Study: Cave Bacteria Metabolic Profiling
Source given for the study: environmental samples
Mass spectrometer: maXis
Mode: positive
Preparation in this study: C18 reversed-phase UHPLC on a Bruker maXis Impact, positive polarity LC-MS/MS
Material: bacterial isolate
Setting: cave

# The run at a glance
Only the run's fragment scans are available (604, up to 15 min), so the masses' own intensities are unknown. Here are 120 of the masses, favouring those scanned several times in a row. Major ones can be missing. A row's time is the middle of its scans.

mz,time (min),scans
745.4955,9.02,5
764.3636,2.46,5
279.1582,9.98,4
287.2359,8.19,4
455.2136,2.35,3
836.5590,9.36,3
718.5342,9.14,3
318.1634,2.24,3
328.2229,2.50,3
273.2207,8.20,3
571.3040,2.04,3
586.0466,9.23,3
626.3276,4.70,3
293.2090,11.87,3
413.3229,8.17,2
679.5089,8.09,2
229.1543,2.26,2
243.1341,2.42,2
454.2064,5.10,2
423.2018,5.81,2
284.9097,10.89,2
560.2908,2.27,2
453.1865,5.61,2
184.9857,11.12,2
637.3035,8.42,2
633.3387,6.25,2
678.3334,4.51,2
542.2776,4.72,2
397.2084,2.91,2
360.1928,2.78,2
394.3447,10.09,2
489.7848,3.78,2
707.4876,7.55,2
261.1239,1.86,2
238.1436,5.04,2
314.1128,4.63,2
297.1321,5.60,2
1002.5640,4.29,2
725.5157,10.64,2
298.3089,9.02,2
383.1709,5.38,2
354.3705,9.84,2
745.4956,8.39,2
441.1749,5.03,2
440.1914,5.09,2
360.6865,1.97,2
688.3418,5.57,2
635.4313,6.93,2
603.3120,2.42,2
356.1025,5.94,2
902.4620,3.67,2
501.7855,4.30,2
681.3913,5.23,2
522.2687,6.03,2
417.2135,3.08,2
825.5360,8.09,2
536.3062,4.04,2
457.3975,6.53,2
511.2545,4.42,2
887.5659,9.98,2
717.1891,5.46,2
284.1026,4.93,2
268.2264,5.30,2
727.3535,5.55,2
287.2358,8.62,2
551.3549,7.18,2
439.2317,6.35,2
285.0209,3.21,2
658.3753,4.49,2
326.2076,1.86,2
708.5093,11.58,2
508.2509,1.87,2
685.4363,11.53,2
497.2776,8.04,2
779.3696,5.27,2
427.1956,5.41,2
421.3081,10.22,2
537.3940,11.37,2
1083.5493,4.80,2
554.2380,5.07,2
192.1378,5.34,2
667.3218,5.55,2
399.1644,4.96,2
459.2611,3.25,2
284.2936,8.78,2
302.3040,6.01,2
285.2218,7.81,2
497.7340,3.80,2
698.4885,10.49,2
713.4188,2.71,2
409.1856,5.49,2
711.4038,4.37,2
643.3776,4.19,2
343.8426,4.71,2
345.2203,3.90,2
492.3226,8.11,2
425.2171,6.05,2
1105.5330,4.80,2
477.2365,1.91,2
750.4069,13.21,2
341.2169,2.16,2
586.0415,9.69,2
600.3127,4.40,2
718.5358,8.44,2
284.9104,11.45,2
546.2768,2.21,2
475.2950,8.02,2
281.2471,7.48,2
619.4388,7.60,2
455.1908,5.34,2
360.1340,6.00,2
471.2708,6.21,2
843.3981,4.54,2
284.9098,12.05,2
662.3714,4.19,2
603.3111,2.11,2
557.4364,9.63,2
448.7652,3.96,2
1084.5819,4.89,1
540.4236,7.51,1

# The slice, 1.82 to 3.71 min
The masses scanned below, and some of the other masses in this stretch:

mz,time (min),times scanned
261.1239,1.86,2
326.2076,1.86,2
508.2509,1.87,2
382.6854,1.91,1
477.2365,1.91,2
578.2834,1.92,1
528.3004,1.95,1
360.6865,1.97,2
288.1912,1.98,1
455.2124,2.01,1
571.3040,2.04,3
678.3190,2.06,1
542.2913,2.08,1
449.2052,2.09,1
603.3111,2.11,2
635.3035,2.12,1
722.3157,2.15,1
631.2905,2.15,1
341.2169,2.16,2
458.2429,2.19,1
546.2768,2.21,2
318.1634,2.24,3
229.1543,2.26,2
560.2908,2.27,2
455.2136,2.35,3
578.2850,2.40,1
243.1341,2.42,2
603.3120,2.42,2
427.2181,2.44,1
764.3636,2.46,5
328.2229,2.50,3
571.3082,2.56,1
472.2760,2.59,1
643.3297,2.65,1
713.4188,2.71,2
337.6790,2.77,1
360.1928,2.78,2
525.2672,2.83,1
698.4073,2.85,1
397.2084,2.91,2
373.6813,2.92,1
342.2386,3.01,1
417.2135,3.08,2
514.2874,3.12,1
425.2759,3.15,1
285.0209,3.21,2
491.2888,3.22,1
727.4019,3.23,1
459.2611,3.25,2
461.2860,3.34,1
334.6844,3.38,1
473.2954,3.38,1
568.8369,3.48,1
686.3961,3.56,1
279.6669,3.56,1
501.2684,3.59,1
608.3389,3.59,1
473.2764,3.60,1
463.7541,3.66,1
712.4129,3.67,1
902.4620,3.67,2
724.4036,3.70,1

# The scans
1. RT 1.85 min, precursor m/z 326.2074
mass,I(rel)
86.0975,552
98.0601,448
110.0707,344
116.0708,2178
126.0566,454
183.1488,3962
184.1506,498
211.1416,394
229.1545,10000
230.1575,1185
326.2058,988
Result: Ion C16H28N3O4+, likely [M+H]+ of C16H27N3O4; structure open. Estimated probability 0.97. Class: Polypeptides.
Candidates for C16H27N3O4 [M+H]+, with the chance of each:
  0.20 Pro-Ile-Pro, CCC(C)C(NC(=O)C1CCCN1)C(=O)N1CCCC1C(=O)O
  0.11 Pro-Pro-Ile, CCC(C)C(NC(=O)C1CCCN1C(=O)C1CCCN1)C(=O)O
  0.08 Pro-Leu-Pro, CC(C)CC(NC(=O)C1CCCN1)C(=O)N1CCCC1C(=O)O
  0.05 Pro-Pro-Leu, CC(C)CC(NC(=O)C1CCCN1C(=O)C1CCCN1)C(=O)O
  0.56 none of these
Peak assignments:
  326.2058: C16H28N3O4+ precursor
  229.1545: C11H21N2O3+ (C5H7NO lost)
  183.1488: C10H19N2O+ (C6H9NO3 lost)
  126.0566: C6H8NO2+
  116.0708: C5H10NO2+
  98.0601: C5H8NO+
  86.0975: C5H12N+

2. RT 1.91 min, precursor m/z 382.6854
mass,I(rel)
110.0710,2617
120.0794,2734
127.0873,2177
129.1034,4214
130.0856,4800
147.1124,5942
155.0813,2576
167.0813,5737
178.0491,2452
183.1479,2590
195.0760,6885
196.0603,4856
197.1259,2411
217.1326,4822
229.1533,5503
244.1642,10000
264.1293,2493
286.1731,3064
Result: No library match. No confident formula.

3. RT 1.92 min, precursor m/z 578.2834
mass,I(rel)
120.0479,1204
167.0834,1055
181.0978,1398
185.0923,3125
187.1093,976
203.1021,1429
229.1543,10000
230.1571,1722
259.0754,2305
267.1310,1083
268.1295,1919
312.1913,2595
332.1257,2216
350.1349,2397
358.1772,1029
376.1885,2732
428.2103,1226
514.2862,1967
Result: Ion C24H44N5O9S+, likely [M+H]+ of C24H43N5O9S; structure open. Estimated probability 0.85.
Peak assignments:
  268.1295: C12H18N3O4+
  229.1543: C11H21N2O3+
  203.1021: C8H15N2O4+
  187.1093: C8H15N2O3+
  185.0923: C8H13N2O3+
  181.0978: C9H13N2O2+
  120.0479: C4H10NOS+

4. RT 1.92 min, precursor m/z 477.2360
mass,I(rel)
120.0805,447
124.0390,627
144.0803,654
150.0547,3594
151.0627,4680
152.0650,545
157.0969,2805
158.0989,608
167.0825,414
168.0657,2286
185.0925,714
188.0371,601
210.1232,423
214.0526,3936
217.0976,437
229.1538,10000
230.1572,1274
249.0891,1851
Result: Ion C20H37N4O7S+, likely [M+H]+ of C20H36N4O7S; structure open. Estimated probability 0.90. Class: Polypeptides.
Candidates for C20H36N4O7S [M+H]+, with the chance of each:
  0.08 CCC(C)C(NC(=O)C1CCCN1C(=O)C(CCS(C)=O)NC(=O)C(N)C(C)O)C(=O)O (in silico)
  0.03 CC(C)CC(NC(=O)C1CCCN1C(=O)C(CCS(C)=O)NC(=O)C(N)C(C)O)C(=O)O (in silico)
  0.89 none of these
Peak assignments:
  229.1538: C11H21N2O3+
  217.0976: C12H13N2O2+
  210.1232: C10H16N3O2+
  188.0371: C7H10NO3S+
  185.0925: C8H13N2O3+
  168.0657: C8H10NO3+
  167.0825: C8H11N2O2+
  157.0969: C7H13N2O2+
  150.0547: C8H8NO2+
  144.0803: C10H10N+
  124.0390: C6H6NO2+
  120.0805: C8H10N+

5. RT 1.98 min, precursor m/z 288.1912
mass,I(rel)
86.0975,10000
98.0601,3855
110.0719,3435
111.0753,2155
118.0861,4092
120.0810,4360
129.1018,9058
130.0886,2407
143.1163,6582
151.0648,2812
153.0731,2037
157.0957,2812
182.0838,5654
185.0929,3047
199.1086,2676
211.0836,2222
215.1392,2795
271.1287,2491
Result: Ion C13H26N3O4+, likely [M+H]+ of C13H25N3O4; structure open. A better scan would help confirm this. Estimated probability 0.73.
Candidates for C13H25N3O4 [M+H]+, with the chance of each:
  0.14 Leu-Gly-Val, CC(C)CC(N)C(=O)NCC(=O)NC(C(=O)O)C(C)C
  0.11 Gly-Ile-Val, CCC(C)C(NC(=O)CN)C(=O)NC(C(=O)O)C(C)C
  0.09 Gly-Leu-Val, CC(C)CC(NC(=O)CN)C(=O)NC(C(=O)O)C(C)C
  0.04 Ile-Gly-Val, CCC(C)C(N)C(=O)NCC(=O)NC(C(=O)O)C(C)C
  0.62 none of these
Peak assignments:
  215.1392: C10H19N2O3+ (C3H7NO lost)
  199.1086: C9H15N2O3+ (C4H11NO lost)
  185.0929: C8H13N2O3+ (C5H13NO lost)
  157.0957: C7H13N2O2+ (C6H13NO2 lost)
  143.1163: C7H15N2O+ (C6H11NO3 lost)
  129.1018: C6H13N2O+ (C7H13NO3 lost)
  120.0810: C8H10N+
  118.0861: C5H12NO2+ (C8H14N2O2 lost)
  110.0719: C5H8N3+ (C8H18O4 lost)
  98.0601: C5H8NO+ (C8H18N2O3 lost)
  86.0975: C5H12N+

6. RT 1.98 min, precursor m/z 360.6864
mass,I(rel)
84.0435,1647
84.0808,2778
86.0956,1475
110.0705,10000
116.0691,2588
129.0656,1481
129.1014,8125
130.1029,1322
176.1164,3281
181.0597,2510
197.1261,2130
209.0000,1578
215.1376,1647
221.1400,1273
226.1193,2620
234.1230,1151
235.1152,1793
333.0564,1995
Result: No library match. No confident formula. Small ions: 116.0691 C5H10NO2+, 86.0956 C5H12N+, 84.0808 C5H10N+. Possible markers: 84.0808 (lysine or pipecolate immonium).

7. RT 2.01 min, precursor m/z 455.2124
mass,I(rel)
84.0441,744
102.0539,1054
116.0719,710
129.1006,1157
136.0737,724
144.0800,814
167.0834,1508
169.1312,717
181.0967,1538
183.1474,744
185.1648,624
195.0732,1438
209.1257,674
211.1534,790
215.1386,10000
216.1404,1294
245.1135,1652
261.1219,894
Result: Ion C20H31N4O8+, likely [M+H]+ of C20H30N4O8; structure open. Estimated probability 0.87.
Candidates for C20H30N4O8 [M+H]+, with the chance of each:
  0.16 CC(C)C(NC(=O)C1CCCN1C(=O)C(CCC(=O)O)NC(=O)C1CCC(=O)N1)C(=O)O (in silico)
  0.84 none of these
Peak assignments:
  245.1135: C10H17N2O5+
  215.1386: C10H19N2O3+
  211.1534: C10H19N4O+
  209.1257: C6H17N4O4+
  195.0732: C4H11N4O5+
  185.1648: C10H21N2O+
  183.1474: C10H19N2O+
  181.0967: C9H13N2O2+
  167.0834: C8H11N2O2+
  144.0800: C10H10N+
  129.1006: C6H13N2O+
  116.0719: C5H10NO2+
  102.0539: C4H8NO2+
  84.0441: C4H6NO+

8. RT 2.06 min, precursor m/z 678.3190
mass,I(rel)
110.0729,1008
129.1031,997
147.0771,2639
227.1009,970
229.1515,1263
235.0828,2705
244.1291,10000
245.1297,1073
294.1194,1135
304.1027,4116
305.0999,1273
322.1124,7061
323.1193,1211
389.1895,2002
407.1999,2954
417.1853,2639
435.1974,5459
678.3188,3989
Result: Ion formula probably C29H44N9O10+. Estimated probability 0.61.
Peak assignments:
  678.3188: C29H44N9O10+ precursor
  147.0771: C5H11N2O3+
  129.1031: C6H13N2O+

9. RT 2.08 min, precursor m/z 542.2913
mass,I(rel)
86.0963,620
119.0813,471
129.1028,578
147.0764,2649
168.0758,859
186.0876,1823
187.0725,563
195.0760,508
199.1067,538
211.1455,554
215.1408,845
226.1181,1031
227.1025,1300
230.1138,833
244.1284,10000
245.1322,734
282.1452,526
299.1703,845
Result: Ion C23H40N7O8+, likely [M+H]+ of C23H39N7O8; structure open. Estimated probability 0.90. Class: Polypeptides. A better scan would help confirm this.
Candidates for C23H39N7O8 [M+H]+, with the chance of each:
  0.08 CC(C)CC(NC(=O)CNC(=O)C(N)CCC(N)=O)C(=O)N1CCCC1C(=O)NC(CCC(N)=O)C(=O)O (in silico)
  0.03 CCC(C)C(NC(=O)CNC(=O)C(N)CCC(N)=O)C(=O)N1CCCC1C(=O)NC(CCC(N)=O)C(=O)O (in silico)
  0.89 none of these
Peak assignments:
  226.1181: C10H16N3O3+
  211.1455: C11H19N2O2+
  199.1067: C9H15N2O3+
  195.0760: C9H11N2O3+
  186.0876: C7H12N3O3+
  168.0758: C7H10N3O2+
  147.0764: C5H11N2O3+
  129.1028: C6H13N2O+
  119.0813: C4H11N2O2+
  86.0963: C5H12N+

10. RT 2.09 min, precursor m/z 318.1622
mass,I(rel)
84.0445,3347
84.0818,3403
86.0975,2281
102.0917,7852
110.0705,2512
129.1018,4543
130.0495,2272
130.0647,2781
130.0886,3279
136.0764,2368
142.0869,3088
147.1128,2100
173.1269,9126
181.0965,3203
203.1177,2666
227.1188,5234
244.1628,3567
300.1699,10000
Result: Ion formula probably C13H24N3O6+. A better scan would help confirm this. Estimated probability 0.52.
Peak assignments:
  244.1628: C11H22N3O3+ (C2H2O3 lost)
  203.1177: C12H15N2O+
  181.0965: C9H13N2O2+ (C4H11NO4 lost)
  173.1269: C8H17N2O2+ (C5H7NO4 lost)
  147.1128: C6H15N2O2+ (C7H9NO4 lost)
  142.0869: C7H12NO2+ (C6H12N2O4 lost)
  136.0764: C8H10NO+ (C5H14N2O5 lost)
  130.0647: C9H8N+
  130.0495: C5H8NO3+ (C8H16N2O3 lost)
  129.1018: C6H13N2O+ (C7H11NO5 lost)
  110.0705: C5H8N3+
  102.0917: C5H12NO+
  86.0975: C5H12N+
  84.0818: C5H10N+
  84.0445: C4H6NO+

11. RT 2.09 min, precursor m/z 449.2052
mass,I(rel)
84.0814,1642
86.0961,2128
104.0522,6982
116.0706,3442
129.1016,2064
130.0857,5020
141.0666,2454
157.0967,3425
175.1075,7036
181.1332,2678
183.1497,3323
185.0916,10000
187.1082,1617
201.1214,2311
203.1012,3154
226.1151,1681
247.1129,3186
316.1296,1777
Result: Ion C18H33N4O7S+, likely [M+H]+ of C18H32N4O7S; structure open. Estimated probability 0.75.
Candidates for C18H32N4O7S [M+H]+, with the chance of each:
  0.38 CSCCC(NC(=O)C(NC(=O)C(N)C(C)O)C(C)O)C(=O)N1CCCC1C(=O)O
  0.62 none of these
Peak assignments:
  203.1012: C8H15N2O4+
  201.1214: C9H17N2O3+
  187.1082: C8H15N2O3+
  185.0916: C8H13N2O3+
  183.1497: C10H19N2O+
  181.1332: C10H17N2O+
  175.1075: C7H15N2O3+
  157.0967: C7H13N2O2+
  141.0666: C6H9N2O2+
  130.0857: C6H12NO2+
  129.1016: C6H13N2O+
  116.0706: C5H10NO2+
  104.0522: C4H10NS+
  86.0961: C5H12N+
  84.0814: C5H10N+

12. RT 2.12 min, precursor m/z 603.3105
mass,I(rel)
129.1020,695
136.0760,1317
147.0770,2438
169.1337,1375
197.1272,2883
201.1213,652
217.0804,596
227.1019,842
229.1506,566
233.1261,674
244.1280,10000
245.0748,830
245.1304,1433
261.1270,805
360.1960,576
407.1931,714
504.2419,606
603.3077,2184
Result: Likely CC(C)C(N)C(=O)N1CCCC1C(=O)NC(Cc1ccc(O)cc1)C(=O)N1CCCC1C(=O)NC(CCC(N)=O)C(=O)O or a close isomer (C29H42N6O8, [M+H]+). Estimated probability 0.71.
Peak assignments:
  603.3077: C29H43N6O8+ precursor
  504.2419: C24H34N5O7+ (C5H9NO lost)
  261.1270: C19H17O+
  169.1337: C9H17N2O+
  147.0770: C5H11N2O3+
  136.0760: C8H10NO+
  129.1020: C6H13N2O+

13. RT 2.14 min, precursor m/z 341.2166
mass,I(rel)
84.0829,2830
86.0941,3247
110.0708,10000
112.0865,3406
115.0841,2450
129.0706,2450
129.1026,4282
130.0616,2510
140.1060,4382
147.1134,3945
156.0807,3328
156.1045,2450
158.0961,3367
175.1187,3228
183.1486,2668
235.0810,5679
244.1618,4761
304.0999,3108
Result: Ion formula probably C16H29N4O4+. A better scan would help confirm this. Estimated probability 0.71.
Peak assignments:
  183.1486: C10H19N2O+ (C6H10N2O3 lost)
  175.1187: C6H15N4O2+ (C10H14O2 lost)
  158.0961: C11H12N+
  156.0807: C11H10N+
  147.1134: C6H15N2O2+ (C10H14N2O2 lost)
  140.1060: C8H14NO+
  130.0616: C4H8N3O2+
  129.1026: C6H13N2O+
  129.0706: C10H9+
  112.0865: C5H10N3+
  110.0708: C5H8N3+

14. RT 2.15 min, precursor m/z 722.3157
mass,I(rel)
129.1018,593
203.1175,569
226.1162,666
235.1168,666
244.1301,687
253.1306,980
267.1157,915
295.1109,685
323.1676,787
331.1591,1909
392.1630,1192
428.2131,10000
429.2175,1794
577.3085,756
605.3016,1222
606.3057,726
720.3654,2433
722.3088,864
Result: Ion C32H48N7O10S+, likely [M+H]+ of C32H47N7O10S; structure open. A better scan would help confirm this. Estimated probability 0.75.
Candidates for C32H47N7O10S [M+H]+, with the chance of each:
  0.14 CS(=O)CCC(N)C(=O)NC(Cc1ccccc1)C(=O)N1CCCC1C(=O)N1CCCC1C(=O)NC(CCC(N)=O)C(=O)NC(CO)C(=O)O (in silico)
  0.86 none of these
Peak assignments:
  203.1175: C12H15N2O+
  129.1018: C6H13N2O+

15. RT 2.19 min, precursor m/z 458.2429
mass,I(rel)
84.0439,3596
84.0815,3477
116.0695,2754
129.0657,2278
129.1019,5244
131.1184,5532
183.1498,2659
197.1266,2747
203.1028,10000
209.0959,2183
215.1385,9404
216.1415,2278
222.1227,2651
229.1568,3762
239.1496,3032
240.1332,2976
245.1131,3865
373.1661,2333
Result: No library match. No confident formula. Small ions: 116.0695 C5H10NO2+, 84.0815 C5H10N+. Possible markers: 84.0815 (lysine or pipecolate immonium).

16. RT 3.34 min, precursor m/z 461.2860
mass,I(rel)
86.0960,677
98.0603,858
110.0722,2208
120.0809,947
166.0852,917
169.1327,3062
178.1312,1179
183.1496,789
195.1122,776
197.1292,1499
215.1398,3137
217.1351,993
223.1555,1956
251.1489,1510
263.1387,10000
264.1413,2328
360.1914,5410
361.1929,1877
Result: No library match. Ranked ion formulas (unconfirmed): C22H41N2O8+, score 0.12. Small ions: 86.0960 C5H12N+.

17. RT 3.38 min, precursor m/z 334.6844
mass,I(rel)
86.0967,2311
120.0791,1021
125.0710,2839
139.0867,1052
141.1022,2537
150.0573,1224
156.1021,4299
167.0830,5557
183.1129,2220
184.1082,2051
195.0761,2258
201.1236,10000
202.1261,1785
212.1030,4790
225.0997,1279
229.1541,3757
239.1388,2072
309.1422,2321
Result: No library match. No confident formula. Small ions: 86.0967 C5H12N+. Possible markers: 86.0967 (leucine or isoleucine immonium).

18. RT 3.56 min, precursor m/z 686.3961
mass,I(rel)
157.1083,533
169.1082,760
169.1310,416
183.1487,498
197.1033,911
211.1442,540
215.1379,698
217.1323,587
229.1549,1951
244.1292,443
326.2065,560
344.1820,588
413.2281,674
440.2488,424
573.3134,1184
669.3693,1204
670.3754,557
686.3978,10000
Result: [M+H]+ of C33H51N9O7; a weak lead is CCC(C)C(NC(=O)C1CCCN1C(=O)C(Cc1ccccc1)NC(=O)C1CCCN1C(=O)CNC(=O)C(N)CCCNC(=N)N)C(=O)O or something close to it. Estimated probability 0.60. Class: Polypeptides.
Peak assignments:
  686.3978: C33H52N9O7+ precursor
  669.3693: C33H49N8O7+ (NH3 lost)
  229.1549: C11H21N2O3+
  211.1442: C11H19N2O2+
  183.1487: C10H19N2O+
  169.1082: C7H13N4O+
  157.1083: C6H13N4O+

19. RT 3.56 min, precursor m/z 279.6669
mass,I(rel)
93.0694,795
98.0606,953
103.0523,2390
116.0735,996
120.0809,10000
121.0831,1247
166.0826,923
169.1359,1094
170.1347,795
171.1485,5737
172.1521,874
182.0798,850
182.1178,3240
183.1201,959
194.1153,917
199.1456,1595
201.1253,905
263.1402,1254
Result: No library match. No confident formula.

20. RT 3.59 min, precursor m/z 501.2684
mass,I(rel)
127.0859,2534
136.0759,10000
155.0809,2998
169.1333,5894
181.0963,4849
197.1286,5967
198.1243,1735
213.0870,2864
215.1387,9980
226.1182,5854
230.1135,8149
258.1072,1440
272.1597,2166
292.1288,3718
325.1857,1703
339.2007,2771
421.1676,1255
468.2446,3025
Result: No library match. No confident formula.

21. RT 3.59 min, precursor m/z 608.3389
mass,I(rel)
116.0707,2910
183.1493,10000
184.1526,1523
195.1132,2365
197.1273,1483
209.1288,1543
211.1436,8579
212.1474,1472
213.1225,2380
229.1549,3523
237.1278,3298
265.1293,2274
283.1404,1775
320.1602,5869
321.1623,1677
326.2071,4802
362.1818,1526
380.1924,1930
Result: Ion C28H46N7O8+, likely [M+H]+ of C28H45N7O8; structure open. Estimated probability 0.84.
Peak assignments:
  237.1278: C17H17O+
  229.1549: C11H21N2O3+
  213.1225: C10H17N2O3+
  211.1436: C11H19N2O2+
  209.1288: C11H17N2O2+
  195.1132: C10H15N2O2+
  183.1493: C10H19N2O+
  116.0707: C5H10NO2+

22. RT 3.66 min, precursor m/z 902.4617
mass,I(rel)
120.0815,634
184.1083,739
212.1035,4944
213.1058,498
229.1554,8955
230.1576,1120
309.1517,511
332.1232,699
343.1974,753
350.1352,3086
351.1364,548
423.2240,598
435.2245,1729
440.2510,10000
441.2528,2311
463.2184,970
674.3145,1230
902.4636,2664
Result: [M+H]+ of C42H63N9O13; a weak lead is CCC(C)C(NC(=O)C1CCCN1C(=O)C(CC(N)=O)NC(=O)C1CCCN1C(=O)C(NC(=O)C(CC(=O)O)NC(=O)C(CO)NC(=O)C(N)Cc1ccccc1)C(C)CC)C(=O)O or something close to it. Estimated probability 0.51. Class: Peptidomimetics.
Candidates for C42H63N9O13 [M+H]+, with the chance of each:
  0.28 CCC(C)C(NC(=O)C1CCCN1C(=O)C(CC(N)=O)NC(=O)C1CCCN1C(=O)C(NC(=O)C(CC(=O)O)NC(=O)C(CO)NC(=O)C(N)Cc1ccccc1)C(C)CC)C(=O)O
  0.72 none of these
Peak assignments:
  902.4636: C42H64N9O13+ precursor
  229.1554: C11H21N2O3+
  212.1035: C9H14N3O3+
  184.1083: C8H14N3O2+
  120.0815: C8H10N+

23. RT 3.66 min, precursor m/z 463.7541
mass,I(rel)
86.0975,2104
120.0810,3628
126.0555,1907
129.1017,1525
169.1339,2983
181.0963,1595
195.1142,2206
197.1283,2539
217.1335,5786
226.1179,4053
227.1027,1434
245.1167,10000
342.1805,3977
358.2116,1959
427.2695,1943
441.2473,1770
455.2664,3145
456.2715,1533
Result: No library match. No confident formula. Small ions: 86.0975 C5H12N+. Possible markers: 86.0975 (leucine or isoleucine immonium).

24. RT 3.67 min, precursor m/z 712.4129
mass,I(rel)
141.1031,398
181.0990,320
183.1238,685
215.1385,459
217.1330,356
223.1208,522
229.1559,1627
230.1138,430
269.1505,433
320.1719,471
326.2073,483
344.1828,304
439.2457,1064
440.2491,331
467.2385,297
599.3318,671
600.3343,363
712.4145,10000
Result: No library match. Ranked ion formulas (unconfirmed): C39H58N3O9+, score 0.09.

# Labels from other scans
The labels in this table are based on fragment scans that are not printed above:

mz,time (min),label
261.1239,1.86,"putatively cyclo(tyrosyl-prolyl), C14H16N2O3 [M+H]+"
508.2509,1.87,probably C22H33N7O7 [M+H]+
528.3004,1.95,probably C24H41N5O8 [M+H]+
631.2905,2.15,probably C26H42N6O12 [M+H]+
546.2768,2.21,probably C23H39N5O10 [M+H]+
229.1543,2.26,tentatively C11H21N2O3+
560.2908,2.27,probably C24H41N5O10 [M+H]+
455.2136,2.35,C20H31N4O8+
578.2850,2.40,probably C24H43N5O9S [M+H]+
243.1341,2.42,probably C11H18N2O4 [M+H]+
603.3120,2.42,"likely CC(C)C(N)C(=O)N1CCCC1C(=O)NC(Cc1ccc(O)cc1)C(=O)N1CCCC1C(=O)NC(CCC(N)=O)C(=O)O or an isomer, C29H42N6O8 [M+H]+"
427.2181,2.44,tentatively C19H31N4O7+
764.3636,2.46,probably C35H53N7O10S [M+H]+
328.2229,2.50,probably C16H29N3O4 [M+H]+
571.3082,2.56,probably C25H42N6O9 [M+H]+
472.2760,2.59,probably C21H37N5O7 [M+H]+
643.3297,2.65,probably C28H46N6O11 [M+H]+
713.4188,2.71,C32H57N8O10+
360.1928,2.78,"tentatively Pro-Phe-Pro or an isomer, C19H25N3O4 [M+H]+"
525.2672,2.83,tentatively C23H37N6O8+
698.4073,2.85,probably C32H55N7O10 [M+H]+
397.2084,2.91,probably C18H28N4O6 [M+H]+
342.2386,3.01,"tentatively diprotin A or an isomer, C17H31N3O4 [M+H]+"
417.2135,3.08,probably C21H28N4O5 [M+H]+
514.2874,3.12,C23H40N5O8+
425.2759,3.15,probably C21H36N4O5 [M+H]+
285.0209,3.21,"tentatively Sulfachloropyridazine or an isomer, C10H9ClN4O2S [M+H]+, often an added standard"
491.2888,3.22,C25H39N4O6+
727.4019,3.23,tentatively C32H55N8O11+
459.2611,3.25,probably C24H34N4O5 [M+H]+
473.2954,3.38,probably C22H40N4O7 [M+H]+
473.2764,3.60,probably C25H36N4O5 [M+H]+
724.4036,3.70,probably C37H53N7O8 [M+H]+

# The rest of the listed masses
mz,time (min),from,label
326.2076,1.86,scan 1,probably C16H27N3O4 [M+H]+
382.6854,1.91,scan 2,unknown
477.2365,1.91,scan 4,probably C20H36N4O7S [M+H]+
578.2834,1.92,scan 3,probably C24H43N5O9S [M+H]+
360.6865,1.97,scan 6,unknown
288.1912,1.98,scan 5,probably C13H25N3O4 [M+H]+
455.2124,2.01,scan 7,probably C20H30N4O8 [M+H]+
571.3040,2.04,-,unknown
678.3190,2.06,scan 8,tentatively C29H44N9O10+
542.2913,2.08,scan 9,probably C23H39N7O8 [M+H]+
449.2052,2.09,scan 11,probably C18H32N4O7S [M+H]+
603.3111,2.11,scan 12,"likely CC(C)C(N)C(=O)N1CCCC1C(=O)NC(Cc1ccc(O)cc1)C(=O)N1CCCC1C(=O)NC(CCC(N)=O)C(=O)O or an isomer, C29H42N6O8 [M+H]+"
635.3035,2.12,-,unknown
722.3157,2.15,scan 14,probably C32H47N7O10S [M+H]+
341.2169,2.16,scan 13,tentatively C16H29N4O4+
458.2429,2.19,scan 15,unknown
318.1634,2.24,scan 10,tentatively C13H24N3O6+
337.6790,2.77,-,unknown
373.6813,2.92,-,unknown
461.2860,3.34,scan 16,unknown
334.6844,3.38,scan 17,unknown
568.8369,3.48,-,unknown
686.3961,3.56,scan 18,"tentatively CCC(C)C(NC(=O)C1CCCN1C(=O)C(Cc1ccccc1)NC(=O)C1CCCN1C(=O)CNC(=O)C(N)CCCNC(=N)N)C(=O)O or an isomer, C33H51N9O7 [M+H]+"
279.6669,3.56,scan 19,unknown
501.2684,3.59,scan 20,unknown
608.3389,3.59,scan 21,probably C28H45N7O8 [M+H]+
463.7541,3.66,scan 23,unknown
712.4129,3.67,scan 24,unknown
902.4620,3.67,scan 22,"tentatively CCC(C)C(NC(=O)C1CCCN1C(=O)C(CC(N)=O)NC(=O)C1CCCN1C(=O)C(NC(=O)C(CC(=O)O)NC(=O)C(CO)NC(=O)C(N)Cc1ccccc1)C(C)CC)C(=O)O or an isomer, C42H63N9O13 [M+H]+"